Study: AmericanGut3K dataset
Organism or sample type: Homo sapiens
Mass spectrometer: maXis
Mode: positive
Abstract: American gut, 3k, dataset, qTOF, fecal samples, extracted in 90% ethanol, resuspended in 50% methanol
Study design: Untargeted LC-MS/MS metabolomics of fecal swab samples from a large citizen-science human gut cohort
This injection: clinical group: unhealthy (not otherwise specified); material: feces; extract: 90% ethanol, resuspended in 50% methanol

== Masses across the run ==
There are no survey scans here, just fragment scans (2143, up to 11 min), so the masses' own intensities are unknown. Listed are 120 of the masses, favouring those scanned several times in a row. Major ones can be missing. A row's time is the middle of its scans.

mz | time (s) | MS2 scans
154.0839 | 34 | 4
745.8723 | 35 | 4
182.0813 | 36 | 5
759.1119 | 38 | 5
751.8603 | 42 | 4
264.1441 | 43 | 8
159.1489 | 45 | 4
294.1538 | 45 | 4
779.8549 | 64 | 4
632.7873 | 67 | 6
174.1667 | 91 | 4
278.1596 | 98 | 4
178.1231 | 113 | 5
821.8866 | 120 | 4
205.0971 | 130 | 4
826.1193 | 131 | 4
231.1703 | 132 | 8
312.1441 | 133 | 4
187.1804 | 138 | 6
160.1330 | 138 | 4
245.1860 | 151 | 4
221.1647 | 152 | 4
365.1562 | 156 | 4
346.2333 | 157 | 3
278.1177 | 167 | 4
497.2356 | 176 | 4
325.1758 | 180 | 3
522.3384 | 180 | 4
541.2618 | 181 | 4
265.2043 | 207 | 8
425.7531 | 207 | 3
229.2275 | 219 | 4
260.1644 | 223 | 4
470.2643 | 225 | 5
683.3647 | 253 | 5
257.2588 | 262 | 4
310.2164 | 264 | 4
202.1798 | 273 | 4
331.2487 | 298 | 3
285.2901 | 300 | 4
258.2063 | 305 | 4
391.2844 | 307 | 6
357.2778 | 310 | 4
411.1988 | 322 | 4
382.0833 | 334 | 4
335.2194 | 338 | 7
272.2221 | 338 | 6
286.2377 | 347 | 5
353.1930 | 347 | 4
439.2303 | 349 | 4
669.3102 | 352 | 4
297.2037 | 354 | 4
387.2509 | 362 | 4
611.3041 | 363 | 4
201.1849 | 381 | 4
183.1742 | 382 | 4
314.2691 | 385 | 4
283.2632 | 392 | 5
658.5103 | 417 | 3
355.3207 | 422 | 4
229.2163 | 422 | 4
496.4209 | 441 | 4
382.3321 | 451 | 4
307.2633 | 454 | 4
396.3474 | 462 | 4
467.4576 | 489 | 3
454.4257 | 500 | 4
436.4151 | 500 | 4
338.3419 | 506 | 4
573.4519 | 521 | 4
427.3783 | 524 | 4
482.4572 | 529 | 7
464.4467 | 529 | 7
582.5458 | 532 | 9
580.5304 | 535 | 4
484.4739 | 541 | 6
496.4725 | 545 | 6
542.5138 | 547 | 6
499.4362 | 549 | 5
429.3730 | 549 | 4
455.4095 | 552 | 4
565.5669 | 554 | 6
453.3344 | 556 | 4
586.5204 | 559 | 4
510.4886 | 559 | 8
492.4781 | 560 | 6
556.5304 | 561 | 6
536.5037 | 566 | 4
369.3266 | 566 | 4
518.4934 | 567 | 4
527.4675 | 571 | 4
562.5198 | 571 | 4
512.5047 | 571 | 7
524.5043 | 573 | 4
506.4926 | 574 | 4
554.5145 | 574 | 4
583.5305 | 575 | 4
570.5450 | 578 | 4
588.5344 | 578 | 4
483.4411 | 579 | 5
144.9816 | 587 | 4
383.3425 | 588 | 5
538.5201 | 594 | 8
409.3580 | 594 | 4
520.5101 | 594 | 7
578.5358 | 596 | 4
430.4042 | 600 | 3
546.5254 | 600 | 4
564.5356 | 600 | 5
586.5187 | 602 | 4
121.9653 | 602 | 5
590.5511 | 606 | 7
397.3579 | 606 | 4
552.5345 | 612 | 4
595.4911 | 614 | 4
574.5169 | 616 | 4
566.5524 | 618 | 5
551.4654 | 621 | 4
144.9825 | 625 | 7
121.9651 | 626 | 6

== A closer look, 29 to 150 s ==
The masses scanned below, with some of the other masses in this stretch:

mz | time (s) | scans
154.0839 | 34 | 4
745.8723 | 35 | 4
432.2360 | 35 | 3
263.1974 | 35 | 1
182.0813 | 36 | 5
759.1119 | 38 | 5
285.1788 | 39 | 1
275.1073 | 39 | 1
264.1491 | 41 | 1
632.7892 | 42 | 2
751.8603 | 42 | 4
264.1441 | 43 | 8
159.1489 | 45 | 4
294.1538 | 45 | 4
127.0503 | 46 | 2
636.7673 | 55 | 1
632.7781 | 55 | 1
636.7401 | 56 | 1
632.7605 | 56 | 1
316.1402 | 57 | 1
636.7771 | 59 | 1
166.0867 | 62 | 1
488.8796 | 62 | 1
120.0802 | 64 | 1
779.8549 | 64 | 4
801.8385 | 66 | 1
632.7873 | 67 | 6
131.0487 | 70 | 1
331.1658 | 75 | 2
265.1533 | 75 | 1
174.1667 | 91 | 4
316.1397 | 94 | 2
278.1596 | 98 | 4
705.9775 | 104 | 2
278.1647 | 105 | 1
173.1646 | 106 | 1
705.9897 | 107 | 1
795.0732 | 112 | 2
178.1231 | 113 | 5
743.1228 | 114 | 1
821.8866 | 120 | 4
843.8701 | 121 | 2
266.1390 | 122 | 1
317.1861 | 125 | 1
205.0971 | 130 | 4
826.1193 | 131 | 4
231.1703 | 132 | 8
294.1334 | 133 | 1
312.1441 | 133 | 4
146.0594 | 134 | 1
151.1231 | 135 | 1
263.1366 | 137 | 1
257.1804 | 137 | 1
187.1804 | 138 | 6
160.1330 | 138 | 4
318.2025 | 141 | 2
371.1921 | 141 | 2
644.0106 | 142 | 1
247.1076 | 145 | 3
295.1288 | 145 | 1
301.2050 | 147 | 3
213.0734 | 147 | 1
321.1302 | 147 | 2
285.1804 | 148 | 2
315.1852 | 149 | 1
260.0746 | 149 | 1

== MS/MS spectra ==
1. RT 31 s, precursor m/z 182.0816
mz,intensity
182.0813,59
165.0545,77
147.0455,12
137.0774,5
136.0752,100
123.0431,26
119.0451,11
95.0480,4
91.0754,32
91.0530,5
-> Putatively Tyrosine (C9H11NO3, [M+H]+): NC(Cc1ccc(O)cc1)C(=O)O.
Assigned peaks:
  182.0813 C9H12NO3+ precursor
  165.0545 C9H9O3+ loss of NH3
  136.0752 C8H10NO+ loss of CH2O2
  123.0431 C7H7O2+ loss of C2H5NO
  95.0480 C6H7O+ loss of C3H5NO2

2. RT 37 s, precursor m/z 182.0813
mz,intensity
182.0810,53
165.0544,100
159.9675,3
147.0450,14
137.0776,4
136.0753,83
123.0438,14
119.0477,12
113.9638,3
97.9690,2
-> C9H11NO3, seen as [M+H]+. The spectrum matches Tyrosine, NC(Cc1ccc(O)cc1)C(=O)O (MSI level 2). Class: Carboxylic acids and derivatives.
Assigned peaks:
  182.0810 C9H12NO3+ precursor
  165.0544 C9H9O3+ loss of NH3
  136.0753 C8H10NO+ loss of CH2O2
  123.0438 C7H7O2+ loss of C2H5NO

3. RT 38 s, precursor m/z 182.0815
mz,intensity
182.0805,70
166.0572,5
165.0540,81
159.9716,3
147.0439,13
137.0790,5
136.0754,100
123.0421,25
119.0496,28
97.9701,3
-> [M+H]+, C9H11NO3, NC(Cc1ccc(O)cc1)C(=O)O, Tyrosine [level 2]. Belongs to Organic acids and derivatives > Carboxylic acids and derivatives.
Assigned peaks:
  182.0805 C9H12NO3+ precursor
  165.0540 C9H9O3+ loss of NH3
  147.0439 C9H7O2+ loss of H2O + NH3
  136.0754 C8H10NO+ loss of CH2O2
  119.0496 C8H7O+ loss of CH5NO2

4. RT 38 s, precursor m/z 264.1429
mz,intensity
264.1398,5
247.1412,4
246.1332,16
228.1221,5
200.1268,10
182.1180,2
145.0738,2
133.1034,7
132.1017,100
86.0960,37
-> Likely formula C11H21NO6 ([M+H]+, ion C11H22NO6+). (p = 0.98). Likely class: Carboxylic acids and derivatives.
Assigned peaks:
  246.1332 C11H20NO5+ loss of H2O
  228.1221 C11H18NO4+ loss of 2 H2O
  200.1268 C10H18NO3+ loss of CH2O2 + H2O
  132.1017 C6H14NO2+ loss of C5H8O4
  86.0960 C5H12N+ loss of C6H10O6
Ranked candidates for C11H21NO6 [M+H]+:
  CC(C)CC(NCC(=O)C(O)C(O)CO)C(=O)O (0.08)
  CC(C)CC(NC1OC(CO)C(O)C1O)C(=O)O (in silico) (0.03)
  CC(C)CC(NC(=O)CC(O)C(O)CO)C(=O)O (in silico) (0.03)
  not listed (0.86)

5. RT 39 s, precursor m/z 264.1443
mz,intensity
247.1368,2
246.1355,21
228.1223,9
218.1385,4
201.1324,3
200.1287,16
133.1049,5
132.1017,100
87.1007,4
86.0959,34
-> Likely formula C11H21NO6 ([M+H]+, ion C11H22NO6+). (p = 0.98). Likely class: Carboxylic acids and derivatives.
Assigned peaks:
  228.1223 C11H18NO4+ loss of 2 H2O
  218.1385 C10H20NO4+ loss of CH2O2
  132.1017 C6H14NO2+ loss of C5H8O4
  86.0959 C5H12N+ loss of C6H10O6
Ranked candidates for C11H21NO6 [M+H]+:
  CC(C)CC(NCC(=O)C(O)C(O)CO)C(=O)O (0.08)
  CC(C)CC(NC1OC(CO)C(O)C1O)C(=O)O (in silico) (0.03)
  CC(C)CC(NC(=O)CC(O)C(O)CO)C(=O)O (in silico) (0.03)
  not listed (0.86)

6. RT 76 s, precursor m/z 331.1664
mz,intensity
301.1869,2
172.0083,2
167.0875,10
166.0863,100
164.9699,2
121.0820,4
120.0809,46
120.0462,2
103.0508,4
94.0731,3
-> The ion is C18H23N2O4+. (p = 1.00). Likely class: Carboxylic acids and derivatives.
Assigned peaks:
  166.0863 C9H12NO2+ loss of C9H11NO2
  120.0809 C8H10N+

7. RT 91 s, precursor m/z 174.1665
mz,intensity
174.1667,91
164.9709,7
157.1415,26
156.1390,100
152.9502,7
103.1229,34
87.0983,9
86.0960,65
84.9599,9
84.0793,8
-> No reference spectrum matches. Formula: undetermined.

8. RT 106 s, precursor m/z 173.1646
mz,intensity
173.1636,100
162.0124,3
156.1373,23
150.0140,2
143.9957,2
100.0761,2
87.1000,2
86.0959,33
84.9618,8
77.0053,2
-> Likely formula C9H20N2O ([M+H]+, ion C9H21N2O+). This scan alone may not settle the call. (p = 0.86).
Assigned peaks:
  173.1636 C9H21N2O+ precursor
  156.1373 C9H18NO+ loss of NH3
  100.0761 C5H10NO+ loss of C4H11N
  86.0959 C5H12N+ loss of C4H9NO

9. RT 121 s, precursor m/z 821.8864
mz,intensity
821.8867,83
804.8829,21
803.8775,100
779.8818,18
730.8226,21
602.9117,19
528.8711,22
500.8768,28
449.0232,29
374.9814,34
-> C19H26I3N3O9, [M+H]+: Iohexol or an isomer (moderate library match). CC(=O)N(CC(O)CO)c1c(I)c(C(=O)NCC(O)CO)c(I)c(C(=O)NCC(O)CO)c1I

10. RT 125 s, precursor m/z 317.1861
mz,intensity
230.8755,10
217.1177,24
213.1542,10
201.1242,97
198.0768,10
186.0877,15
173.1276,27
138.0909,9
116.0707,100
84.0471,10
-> Likely formula C18H24N2O3 ([M+H]+, ion C18H25N2O3+).

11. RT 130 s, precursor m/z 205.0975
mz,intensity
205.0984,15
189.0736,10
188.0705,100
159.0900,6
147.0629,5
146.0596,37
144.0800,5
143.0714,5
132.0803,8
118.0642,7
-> C11H12N2O2, seen as [M+H]+. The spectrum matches Tryptophan, NC(Cc1c[nH]c2ccccc12)C(=O)O (MSI level 2). The spectrum does not separate it from O=C(O)CNCc1c[nH]c2ccccc12. (Indoles and derivatives).
Assigned peaks:
  205.0984 C11H13N2O2+ precursor
  188.0705 C11H10NO2+ loss of NH3
  146.0596 C9H8NO+ loss of C2H5NO
  144.0800 C10H10N+ loss of CH3NO2
  132.0803 C9H10N+ loss of C2H3NO2
  118.0642 C8H8N+ loss of C3H5NO2

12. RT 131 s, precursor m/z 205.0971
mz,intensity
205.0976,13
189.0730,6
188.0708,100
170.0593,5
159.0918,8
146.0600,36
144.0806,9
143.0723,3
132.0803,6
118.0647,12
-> [M+H]+, C11H12N2O2, NC(Cc1c[nH]c2ccccc12)C(=O)O, Tryptophan [level 2] The spectrum does not separate it from O=C(O)CNCc1c[nH]c2ccccc12.
Assigned peaks:
  205.0976 C11H13N2O2+ precursor
  188.0708 C11H10NO2+ loss of NH3
  170.0593 C11H8NO+ loss of H2O + NH3
  159.0918 C10H11N2+ loss of CH2O2
  146.0600 C9H8NO+ loss of C2H5NO
  144.0806 C10H10N+ loss of CH3NO2
  132.0803 C9H10N+ loss of C2H3NO2
  118.0647 C8H8N+ loss of C3H5NO2

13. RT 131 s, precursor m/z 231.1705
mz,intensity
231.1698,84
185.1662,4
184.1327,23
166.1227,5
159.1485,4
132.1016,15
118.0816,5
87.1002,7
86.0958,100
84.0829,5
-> Likely formula C11H22N2O3 ([M+H]+, ion C11H23N2O3+). (p = 0.94). Likely class: Carboxylic acids and derivatives.
Assigned peaks:
  231.1698 C11H23N2O3+ precursor
  184.1327 C10H18NO2+ loss of CH5NO
  166.1227 C10H16NO+
  159.1485 C8H19N2O+ loss of C3H4O2
  132.1016 C6H14NO2+ loss of C5H9NO
  86.0958 C5H12N+ loss of C6H11NO3

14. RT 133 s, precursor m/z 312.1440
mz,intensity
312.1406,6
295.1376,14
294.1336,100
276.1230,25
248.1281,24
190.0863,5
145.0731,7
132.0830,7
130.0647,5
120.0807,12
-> Likely formula C15H21NO6 ([M+H]+, ion C15H22NO6+). (p = 0.96).
Assigned peaks:
  312.1406 C15H22NO6+ precursor
  294.1336 C15H20NO5+ loss of H2O
  276.1230 C15H18NO4+ loss of 2 H2O
  248.1281 C14H18NO3+ loss of CH2O2 + H2O
  190.0863 C11H12NO2+ loss of C4H10O4
  130.0647 C9H8N+ loss of C6H14O6
  120.0807 C8H10N+ loss of C7H12O6
Ranked candidates for C15H21NO6 [M+H]+:
  CC1OC(O)(CNC(Cc2ccccc2)C(=O)O)C(O)C1O (in silico) (0.13)
  not listed (0.87)

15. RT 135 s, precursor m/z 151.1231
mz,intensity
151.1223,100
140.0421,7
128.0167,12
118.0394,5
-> Tentative composition C9H15N2+.

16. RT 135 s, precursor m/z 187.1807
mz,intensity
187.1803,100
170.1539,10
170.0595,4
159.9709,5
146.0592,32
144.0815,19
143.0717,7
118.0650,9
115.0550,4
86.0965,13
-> Likely formula C10H22N2O ([M+H]+, ion C10H23N2O+).

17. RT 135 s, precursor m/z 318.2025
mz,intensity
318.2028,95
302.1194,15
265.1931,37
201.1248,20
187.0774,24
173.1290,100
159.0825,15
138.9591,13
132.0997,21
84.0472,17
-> Tentative composition C14H28N3O5+. This scan alone may not settle the call.

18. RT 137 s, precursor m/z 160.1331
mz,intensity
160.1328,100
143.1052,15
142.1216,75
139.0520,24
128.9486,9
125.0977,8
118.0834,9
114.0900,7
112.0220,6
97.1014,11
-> The ion is C8H18NO2+. This scan alone may not settle the call. (p = 0.91).
Assigned peaks:
  160.1328 C8H18NO2+ precursor
  142.1216 C8H16NO+ loss of H2O
  97.1014 C7H13+ loss of CH5NO2

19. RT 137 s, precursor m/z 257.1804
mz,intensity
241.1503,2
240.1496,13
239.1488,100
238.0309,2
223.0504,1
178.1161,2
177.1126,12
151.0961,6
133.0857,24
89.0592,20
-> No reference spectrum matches. Formula: undetermined.

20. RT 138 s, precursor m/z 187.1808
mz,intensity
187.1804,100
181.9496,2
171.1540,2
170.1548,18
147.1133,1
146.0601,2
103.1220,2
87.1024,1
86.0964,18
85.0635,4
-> The ion is C10H23N2O+. This scan alone may not settle the call.

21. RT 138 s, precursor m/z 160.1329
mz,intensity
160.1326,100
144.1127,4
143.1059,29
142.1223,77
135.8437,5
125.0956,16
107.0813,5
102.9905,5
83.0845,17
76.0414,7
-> The ion is C8H18NO2+. (p = 0.98). Likely class: Carboxylic acids and derivatives. This scan alone may not settle the call.
Assigned peaks:
  160.1326 C8H18NO2+ precursor
  143.1059 C8H15O2+ loss of NH3
  142.1223 C8H16NO+ loss of H2O
  125.0956 C8H13O+ loss of H2O + NH3
  83.0845 C6H11+ loss of C2H7NO2

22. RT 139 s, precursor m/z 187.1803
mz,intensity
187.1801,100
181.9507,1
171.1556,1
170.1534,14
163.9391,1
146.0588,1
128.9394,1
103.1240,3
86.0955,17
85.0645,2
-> The ion is C10H23N2O+. (p = 0.98). Likely class: Carboximidic acids and derivatives. This scan alone may not settle the call.
Assigned peaks:
  187.1801 C10H23N2O+ precursor
  170.1534 C10H20NO+ loss of NH3
  86.0955 C5H12N+ loss of C5H11NO
  85.0645 C5H9O+ loss of C5H14N2

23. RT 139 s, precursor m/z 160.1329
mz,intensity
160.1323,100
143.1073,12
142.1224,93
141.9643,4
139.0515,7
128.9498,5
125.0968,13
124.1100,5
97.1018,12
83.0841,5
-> Neutral formula C8H17NO2 ([M+H]+); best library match Pregabalin, SMILES CC(C)CC(CN)CC(=O)O. (Organic acids and derivatives > Carboxylic acids and derivatives).
Assigned peaks:
  160.1323 C8H18NO2+ precursor
  143.1073 C8H15O2+ loss of NH3
  142.1224 C8H16NO+ loss of H2O
  97.1018 C7H13+ loss of CH5NO2

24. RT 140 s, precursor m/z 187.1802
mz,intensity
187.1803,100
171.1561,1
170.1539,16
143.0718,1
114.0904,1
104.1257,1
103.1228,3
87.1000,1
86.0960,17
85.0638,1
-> The ion is C10H23N2O+. (p = 1.00).
Assigned peaks:
  187.1803 C10H23N2O+ precursor
  170.1539 C10H20NO+ loss of NH3
  114.0904 C6H12NO+ loss of C4H11N
  103.1228 C5H15N2+ loss of C5H8O
  86.0960 C5H12N+ loss of C5H11NO
  85.0638 C5H9O+ loss of C5H14N2

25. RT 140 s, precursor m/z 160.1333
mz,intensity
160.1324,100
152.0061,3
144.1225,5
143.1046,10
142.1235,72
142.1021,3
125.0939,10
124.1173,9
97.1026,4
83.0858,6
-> The ion is C8H18NO2+. This scan alone may not settle the call.

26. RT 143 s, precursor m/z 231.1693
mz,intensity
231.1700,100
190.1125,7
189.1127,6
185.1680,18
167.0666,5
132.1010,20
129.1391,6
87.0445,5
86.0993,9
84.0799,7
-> Tentative composition C11H23N2O3+. This scan alone may not settle the call.

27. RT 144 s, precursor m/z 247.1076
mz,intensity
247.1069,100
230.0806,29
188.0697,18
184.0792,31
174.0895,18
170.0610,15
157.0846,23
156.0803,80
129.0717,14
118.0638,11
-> The ion is C13H15N2O3+.

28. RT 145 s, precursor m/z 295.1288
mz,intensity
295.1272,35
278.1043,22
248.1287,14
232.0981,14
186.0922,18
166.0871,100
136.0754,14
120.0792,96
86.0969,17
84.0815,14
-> The ion is C14H19N2O5+.

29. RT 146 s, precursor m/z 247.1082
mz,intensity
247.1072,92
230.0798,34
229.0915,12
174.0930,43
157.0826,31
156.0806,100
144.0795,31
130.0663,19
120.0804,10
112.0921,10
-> Tentative composition C13H15N2O3+. This scan alone may not settle the call. (p = 0.90).
Assigned peaks:
  247.1072 C13H15N2O3+ precursor
  230.0798 C13H12NO3+ loss of NH3
  156.0806 C11H10N+ loss of C2H5NO3
  144.0795 C10H10N+ loss of C3H5NO3
  120.0804 C8H10N+ loss of C5H5NO3

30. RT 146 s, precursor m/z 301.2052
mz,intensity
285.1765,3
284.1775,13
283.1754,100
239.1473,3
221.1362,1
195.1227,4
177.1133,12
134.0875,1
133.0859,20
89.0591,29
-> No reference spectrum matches. Formula: undetermined. Fragments with one fitting formula: 89.0591 C4H9O2+. Possible markers: 89.0591 (polyethylene glycol unit).

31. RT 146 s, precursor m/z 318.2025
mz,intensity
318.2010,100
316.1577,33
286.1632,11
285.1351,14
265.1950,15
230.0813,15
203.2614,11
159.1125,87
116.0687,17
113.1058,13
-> Tentative composition C14H28N3O5+. This scan alone may not settle the call.

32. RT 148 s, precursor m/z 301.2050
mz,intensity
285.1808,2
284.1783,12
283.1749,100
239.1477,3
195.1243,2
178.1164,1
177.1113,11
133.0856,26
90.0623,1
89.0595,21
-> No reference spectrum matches. Formula: undetermined. Fragments with one fitting formula: 89.0595 C4H9O2+. Possible markers: 89.0595 (polyethylene glycol unit).

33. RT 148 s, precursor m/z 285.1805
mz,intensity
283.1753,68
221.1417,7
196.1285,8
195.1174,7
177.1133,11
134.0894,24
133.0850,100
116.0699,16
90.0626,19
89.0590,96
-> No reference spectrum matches. Formula: undetermined. Fragments with one fitting formula: 116.0699 C5H10NO2+, 89.0590 C4H9O2+. Possible markers: 89.0590 (polyethylene glycol unit).

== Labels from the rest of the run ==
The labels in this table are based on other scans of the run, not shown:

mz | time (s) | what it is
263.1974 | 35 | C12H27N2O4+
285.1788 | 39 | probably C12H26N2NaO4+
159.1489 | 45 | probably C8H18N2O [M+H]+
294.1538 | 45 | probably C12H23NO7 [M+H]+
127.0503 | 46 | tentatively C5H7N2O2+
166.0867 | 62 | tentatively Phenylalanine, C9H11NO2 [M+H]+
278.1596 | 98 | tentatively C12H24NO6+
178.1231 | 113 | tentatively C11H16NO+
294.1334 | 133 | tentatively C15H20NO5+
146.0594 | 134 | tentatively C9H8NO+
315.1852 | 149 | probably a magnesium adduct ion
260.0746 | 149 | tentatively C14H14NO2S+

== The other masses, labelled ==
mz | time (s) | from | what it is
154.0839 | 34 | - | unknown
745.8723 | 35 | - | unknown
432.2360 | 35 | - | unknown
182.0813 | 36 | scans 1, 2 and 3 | putatively Tyrosine, C9H11NO3 [M+H]+
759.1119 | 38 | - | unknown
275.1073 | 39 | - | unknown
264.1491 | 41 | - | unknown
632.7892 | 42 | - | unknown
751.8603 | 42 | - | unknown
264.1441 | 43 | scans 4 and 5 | probably C11H21NO6 [M+H]+
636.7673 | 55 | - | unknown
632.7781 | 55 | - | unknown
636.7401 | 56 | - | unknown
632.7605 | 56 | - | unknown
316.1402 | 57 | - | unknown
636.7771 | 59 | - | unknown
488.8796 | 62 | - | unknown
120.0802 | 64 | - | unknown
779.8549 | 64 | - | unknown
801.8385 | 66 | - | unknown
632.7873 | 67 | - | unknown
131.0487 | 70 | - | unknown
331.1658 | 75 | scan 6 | C18H23N2O4+
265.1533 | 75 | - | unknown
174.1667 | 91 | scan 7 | unknown
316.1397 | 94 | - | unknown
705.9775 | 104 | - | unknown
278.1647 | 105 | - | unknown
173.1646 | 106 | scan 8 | probably C9H20N2O [M+H]+
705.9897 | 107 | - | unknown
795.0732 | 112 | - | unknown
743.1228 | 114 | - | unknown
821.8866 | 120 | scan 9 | tentatively Iohexol or an isomer, C19H26I3N3O9 [M+H]+
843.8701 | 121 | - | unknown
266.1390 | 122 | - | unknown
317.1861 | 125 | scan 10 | probably C18H24N2O3 [M+H]+
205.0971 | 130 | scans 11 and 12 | putatively Tryptophan or an isomer, C11H12N2O2 [M+H]+
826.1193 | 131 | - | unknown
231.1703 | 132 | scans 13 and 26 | probably C11H22N2O3 [M+H]+
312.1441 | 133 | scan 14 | probably C15H21NO6 [M+H]+
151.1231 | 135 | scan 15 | tentatively C9H15N2+
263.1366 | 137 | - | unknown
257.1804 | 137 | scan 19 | unknown
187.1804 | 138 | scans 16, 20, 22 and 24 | probably C10H22N2O [M+H]+
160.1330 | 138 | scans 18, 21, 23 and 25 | putatively Pregabalin, C8H17NO2 [M+H]+
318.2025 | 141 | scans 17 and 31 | tentatively C14H28N3O5+
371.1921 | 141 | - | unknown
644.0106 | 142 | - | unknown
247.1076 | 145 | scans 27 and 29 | probably C13H15N2O3+
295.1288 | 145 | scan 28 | probably C14H19N2O5+
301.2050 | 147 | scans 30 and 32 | unknown
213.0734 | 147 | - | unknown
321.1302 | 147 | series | probably a PEG-type polymer or detergent, one of a series with steps of C2H4O
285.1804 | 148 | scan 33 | unknown